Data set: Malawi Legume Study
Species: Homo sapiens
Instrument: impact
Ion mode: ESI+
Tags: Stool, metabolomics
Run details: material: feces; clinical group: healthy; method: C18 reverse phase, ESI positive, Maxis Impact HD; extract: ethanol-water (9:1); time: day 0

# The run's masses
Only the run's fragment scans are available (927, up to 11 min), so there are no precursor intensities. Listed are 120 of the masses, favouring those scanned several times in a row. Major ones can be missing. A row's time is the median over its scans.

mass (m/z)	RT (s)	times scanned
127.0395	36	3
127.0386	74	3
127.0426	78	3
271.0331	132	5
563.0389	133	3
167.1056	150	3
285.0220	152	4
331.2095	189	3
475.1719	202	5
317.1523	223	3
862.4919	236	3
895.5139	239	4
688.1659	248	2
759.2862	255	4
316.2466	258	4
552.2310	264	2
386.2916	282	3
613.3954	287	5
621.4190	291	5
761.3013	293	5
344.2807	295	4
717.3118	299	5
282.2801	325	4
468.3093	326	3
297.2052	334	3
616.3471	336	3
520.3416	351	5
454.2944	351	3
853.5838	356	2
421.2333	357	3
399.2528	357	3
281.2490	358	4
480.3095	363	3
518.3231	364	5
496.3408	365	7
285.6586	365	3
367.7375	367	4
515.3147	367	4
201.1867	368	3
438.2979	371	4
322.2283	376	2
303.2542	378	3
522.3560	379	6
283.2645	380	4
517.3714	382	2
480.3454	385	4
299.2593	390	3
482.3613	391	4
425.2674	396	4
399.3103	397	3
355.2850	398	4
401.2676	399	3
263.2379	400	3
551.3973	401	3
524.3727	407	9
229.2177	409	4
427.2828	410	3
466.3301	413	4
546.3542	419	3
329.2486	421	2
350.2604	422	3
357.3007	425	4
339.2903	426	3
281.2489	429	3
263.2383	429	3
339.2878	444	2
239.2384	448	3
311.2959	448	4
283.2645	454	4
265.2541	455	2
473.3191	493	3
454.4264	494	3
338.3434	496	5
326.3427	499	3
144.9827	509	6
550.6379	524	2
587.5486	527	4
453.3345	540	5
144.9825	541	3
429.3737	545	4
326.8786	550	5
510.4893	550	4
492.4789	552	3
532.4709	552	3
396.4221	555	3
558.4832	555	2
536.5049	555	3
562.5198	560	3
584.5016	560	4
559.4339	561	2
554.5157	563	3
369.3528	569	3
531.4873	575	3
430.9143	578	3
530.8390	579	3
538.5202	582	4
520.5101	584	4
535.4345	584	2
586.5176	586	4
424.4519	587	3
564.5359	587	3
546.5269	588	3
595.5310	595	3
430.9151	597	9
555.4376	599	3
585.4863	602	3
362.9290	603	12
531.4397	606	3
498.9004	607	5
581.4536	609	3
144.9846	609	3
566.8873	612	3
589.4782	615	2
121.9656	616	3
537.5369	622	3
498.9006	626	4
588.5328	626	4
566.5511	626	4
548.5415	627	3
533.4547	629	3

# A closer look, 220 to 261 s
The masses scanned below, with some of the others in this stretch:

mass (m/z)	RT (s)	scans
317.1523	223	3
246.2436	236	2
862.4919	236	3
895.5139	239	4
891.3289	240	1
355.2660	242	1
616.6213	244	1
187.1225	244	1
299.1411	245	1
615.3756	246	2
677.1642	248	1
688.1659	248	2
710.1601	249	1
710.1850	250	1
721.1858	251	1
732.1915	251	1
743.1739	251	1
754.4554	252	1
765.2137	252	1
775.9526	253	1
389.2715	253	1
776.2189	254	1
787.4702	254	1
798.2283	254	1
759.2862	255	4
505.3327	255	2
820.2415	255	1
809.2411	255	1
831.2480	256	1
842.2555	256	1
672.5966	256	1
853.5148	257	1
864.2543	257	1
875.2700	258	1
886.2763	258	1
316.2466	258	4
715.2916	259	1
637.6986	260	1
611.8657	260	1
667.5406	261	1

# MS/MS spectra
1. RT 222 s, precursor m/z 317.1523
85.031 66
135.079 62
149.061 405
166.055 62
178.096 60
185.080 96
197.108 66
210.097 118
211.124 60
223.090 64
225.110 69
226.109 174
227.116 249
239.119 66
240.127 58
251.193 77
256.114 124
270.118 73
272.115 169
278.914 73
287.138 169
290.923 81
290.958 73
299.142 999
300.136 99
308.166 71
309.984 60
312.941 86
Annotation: Likely formula C17H20N2O4 ([M+H]+, ion C17H21N2O4+). A better scan would help confirm this. (p = 0.78).
Annotated peaks:
299.142 C17H19N2O3+ loss of H2O
239.119 C15H15N2O+ loss of C2H6O3
227.116 C11H17NO4+•
226.109 C11H16NO4+ loss of C6H5N
211.124 C14H15N2+
197.108 C13H13N2+
149.061 C9H9O2+

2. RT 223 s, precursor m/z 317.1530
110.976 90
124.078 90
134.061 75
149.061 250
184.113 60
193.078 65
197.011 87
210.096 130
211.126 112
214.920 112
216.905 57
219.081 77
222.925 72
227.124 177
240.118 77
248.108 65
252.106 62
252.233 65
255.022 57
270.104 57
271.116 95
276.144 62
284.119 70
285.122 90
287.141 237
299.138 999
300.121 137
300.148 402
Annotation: Ion formula probably C17H21N2O4+. A better scan would help confirm this.

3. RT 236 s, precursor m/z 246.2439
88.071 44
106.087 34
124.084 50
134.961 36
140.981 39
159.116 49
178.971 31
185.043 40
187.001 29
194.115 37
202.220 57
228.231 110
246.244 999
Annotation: Likely formula C14H31NO2 ([M+H]+, ion C14H32NO2+).

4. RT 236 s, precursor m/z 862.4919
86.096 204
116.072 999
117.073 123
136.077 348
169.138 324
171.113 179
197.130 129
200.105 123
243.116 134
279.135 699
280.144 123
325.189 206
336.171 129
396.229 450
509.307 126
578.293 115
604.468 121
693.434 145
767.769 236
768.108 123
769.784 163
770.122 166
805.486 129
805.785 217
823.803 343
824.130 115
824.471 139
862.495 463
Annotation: Low-mass fragments fit 116.072 C5H10NO2+, 86.096 C5H12N+.

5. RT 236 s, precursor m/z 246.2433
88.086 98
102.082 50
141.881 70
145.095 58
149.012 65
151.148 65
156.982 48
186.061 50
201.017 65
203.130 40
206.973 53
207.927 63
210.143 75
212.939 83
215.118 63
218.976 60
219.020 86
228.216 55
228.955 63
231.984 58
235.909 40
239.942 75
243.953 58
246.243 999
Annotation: Ion formula probably C14H32NO2+. A better scan would help confirm this.

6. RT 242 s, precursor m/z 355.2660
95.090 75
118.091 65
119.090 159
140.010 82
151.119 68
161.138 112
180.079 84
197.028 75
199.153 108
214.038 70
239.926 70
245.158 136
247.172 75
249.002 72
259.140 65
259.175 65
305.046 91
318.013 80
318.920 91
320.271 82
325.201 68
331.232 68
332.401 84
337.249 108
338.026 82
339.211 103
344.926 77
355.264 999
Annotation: Composition C24H35O2+; not identified further. A better scan would help confirm this.

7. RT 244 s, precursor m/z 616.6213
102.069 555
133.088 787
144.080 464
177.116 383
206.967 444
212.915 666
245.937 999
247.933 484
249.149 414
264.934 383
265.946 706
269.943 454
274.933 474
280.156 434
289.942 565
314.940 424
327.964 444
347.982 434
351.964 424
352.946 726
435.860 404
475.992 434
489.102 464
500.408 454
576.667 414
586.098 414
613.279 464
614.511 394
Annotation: Reads as inorganic or metal-containing ion. A better scan would help confirm this. (p = 0.67)

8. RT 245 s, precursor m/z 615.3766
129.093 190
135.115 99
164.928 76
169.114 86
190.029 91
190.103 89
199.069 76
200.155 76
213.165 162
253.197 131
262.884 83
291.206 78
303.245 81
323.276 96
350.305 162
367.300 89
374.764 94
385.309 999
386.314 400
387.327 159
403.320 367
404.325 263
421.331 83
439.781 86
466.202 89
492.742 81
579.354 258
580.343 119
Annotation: Composition C32H55O11+; not identified further.

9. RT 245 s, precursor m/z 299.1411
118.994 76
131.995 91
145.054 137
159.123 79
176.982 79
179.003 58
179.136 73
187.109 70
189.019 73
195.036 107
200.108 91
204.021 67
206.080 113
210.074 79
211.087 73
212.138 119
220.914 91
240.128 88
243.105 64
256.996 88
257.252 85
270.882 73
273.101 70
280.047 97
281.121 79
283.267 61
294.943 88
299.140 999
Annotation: Ion formula probably C17H19N2O3+. A better scan would help confirm this.

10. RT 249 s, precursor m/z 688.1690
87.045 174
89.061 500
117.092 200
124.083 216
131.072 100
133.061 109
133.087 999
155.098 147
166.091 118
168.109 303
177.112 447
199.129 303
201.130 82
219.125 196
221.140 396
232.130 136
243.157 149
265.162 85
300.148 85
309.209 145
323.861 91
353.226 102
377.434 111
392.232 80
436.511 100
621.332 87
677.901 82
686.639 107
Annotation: Low-mass fragments fit 131.072 C6H11O3+, 117.092 C6H13O2+, 89.061 C4H9O2+, 87.045 C4H7O2+.

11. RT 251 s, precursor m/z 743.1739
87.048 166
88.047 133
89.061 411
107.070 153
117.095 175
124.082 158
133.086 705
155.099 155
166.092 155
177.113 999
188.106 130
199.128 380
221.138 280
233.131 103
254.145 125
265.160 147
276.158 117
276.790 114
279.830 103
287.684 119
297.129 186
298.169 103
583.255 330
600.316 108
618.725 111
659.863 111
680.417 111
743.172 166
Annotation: Low-mass fragments fit 107.070 C4H11O3+, 89.061 C4H9O2+.

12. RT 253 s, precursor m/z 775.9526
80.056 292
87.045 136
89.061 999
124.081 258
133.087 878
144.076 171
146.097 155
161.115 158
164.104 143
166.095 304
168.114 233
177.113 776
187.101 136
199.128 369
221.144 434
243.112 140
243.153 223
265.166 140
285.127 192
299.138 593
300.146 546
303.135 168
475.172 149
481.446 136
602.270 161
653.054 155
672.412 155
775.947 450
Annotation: Low-mass fragments fit 146.097 C10H12N+, 89.061 C4H9O2+, 87.045 C4H7O2+.

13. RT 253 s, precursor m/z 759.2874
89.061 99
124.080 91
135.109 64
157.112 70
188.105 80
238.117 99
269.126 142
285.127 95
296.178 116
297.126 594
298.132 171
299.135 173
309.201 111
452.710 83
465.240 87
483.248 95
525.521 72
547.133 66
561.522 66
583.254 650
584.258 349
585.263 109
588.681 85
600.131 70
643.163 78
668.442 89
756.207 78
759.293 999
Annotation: Likely formula C39H42N4O12 ([M+H]+, ion C39H43N4O12+). (p = 0.79). Class: Tetrapyrroles and derivatives. A better scan would help confirm this.
Annotated peaks:
759.293 precursor
643.163 C33H27N2O12+
600.131 C30H22N3O11+
584.258 C37H34N3O4+
547.133 C23H23N4O12+
297.126 C17H17N2O3+
296.178 C18H22N3O+
285.127 C16H17N2O3+
188.105 C7H14N3O3+
89.061 C4H9O2+

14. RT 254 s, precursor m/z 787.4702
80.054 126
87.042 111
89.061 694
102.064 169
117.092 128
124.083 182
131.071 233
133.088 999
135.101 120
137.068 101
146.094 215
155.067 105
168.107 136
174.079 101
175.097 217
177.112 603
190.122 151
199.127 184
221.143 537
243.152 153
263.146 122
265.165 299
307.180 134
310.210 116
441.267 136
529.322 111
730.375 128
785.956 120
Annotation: Low-mass fragments fit 133.088 C6H13O3+, 89.061 C4H9O2+.

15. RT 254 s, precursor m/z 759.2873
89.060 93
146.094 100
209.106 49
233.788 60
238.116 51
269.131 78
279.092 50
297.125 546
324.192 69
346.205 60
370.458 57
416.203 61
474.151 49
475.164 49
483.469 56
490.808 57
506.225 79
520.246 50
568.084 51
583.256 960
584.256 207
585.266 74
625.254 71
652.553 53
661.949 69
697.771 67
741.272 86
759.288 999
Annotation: Ion formula probably C36H48NaO16+. (p = 0.52).
Annotated peaks:
759.288 precursor
583.256 C30H40NaO10+
297.125 C20H18NaO+
89.060 C4H9O2+

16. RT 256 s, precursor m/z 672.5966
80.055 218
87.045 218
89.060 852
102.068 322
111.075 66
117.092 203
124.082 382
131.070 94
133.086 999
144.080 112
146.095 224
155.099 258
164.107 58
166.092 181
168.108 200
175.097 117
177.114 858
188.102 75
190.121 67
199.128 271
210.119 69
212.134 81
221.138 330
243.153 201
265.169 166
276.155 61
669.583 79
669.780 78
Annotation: Low-mass fragments fit 89.060 C4H9O2+, 87.045 C4H7O2+.

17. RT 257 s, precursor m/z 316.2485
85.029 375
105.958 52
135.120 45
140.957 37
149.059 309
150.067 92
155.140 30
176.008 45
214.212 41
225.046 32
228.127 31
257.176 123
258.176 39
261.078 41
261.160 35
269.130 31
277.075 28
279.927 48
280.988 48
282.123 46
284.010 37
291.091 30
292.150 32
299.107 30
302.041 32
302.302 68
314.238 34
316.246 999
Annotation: Neutral losses: C3H9N to 257.176. Low-mass fragments fit 85.029 C4H5O2+.

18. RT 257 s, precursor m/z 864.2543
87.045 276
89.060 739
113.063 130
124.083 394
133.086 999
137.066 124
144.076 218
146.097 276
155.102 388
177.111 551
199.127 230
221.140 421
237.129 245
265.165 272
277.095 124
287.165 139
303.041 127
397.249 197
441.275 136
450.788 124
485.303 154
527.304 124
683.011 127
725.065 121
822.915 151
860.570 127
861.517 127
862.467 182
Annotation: Low-mass fragments fit 146.097 C10H12N+, 89.060 C4H9O2+, 87.045 C4H7O2+.

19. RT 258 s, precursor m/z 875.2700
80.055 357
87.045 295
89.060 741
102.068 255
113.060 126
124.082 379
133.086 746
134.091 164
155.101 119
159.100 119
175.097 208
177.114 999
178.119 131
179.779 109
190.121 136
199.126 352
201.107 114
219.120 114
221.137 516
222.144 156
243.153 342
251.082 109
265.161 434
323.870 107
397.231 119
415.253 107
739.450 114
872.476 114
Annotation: Low-mass fragments fit 89.060 C4H9O2+, 87.045 C4H7O2+.

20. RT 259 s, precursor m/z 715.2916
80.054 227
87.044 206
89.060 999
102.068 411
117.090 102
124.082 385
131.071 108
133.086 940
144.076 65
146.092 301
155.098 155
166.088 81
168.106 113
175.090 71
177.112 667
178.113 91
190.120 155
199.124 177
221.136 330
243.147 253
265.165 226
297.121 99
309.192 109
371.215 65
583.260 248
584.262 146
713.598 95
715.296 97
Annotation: Low-mass fragments fit 166.088 C9H12NO2+, 146.092 C5H12N3O2+, 89.060 C4H9O2+, 87.044 C4H7O2+.

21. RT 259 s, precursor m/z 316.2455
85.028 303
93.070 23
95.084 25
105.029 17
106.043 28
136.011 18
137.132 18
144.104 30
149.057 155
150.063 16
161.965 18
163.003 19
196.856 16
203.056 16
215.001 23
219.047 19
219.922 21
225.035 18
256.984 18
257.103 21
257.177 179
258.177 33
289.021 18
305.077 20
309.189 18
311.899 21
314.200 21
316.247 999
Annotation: Low-mass fragments fit 93.070 C7H9+.

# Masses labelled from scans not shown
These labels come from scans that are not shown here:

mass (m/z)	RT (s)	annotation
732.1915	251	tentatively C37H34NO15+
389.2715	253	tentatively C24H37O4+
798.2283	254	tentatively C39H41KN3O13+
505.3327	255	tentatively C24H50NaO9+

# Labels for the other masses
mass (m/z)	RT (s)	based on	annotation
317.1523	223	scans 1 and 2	probably C17H20N2O4 [M+H]+
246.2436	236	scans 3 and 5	probably C14H31NO2 [M+H]+
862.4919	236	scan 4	unassigned
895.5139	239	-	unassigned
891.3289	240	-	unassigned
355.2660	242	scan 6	probably C24H35O2+
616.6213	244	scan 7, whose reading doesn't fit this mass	unassigned
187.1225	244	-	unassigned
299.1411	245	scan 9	tentatively C17H19N2O3+
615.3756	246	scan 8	probably C32H55O11+
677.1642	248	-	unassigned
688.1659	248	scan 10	unassigned
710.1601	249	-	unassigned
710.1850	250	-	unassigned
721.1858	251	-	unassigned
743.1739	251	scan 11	unassigned
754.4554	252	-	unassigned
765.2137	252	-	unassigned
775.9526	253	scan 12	unassigned
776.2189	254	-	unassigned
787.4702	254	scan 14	unassigned
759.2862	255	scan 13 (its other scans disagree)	probably C39H42N4O12 [M+H]+
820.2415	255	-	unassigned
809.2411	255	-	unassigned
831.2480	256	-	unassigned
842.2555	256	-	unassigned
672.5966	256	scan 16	unassigned
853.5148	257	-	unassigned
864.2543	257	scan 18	unassigned
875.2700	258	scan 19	unassigned
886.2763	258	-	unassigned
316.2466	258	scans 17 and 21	unassigned
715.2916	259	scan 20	unassigned
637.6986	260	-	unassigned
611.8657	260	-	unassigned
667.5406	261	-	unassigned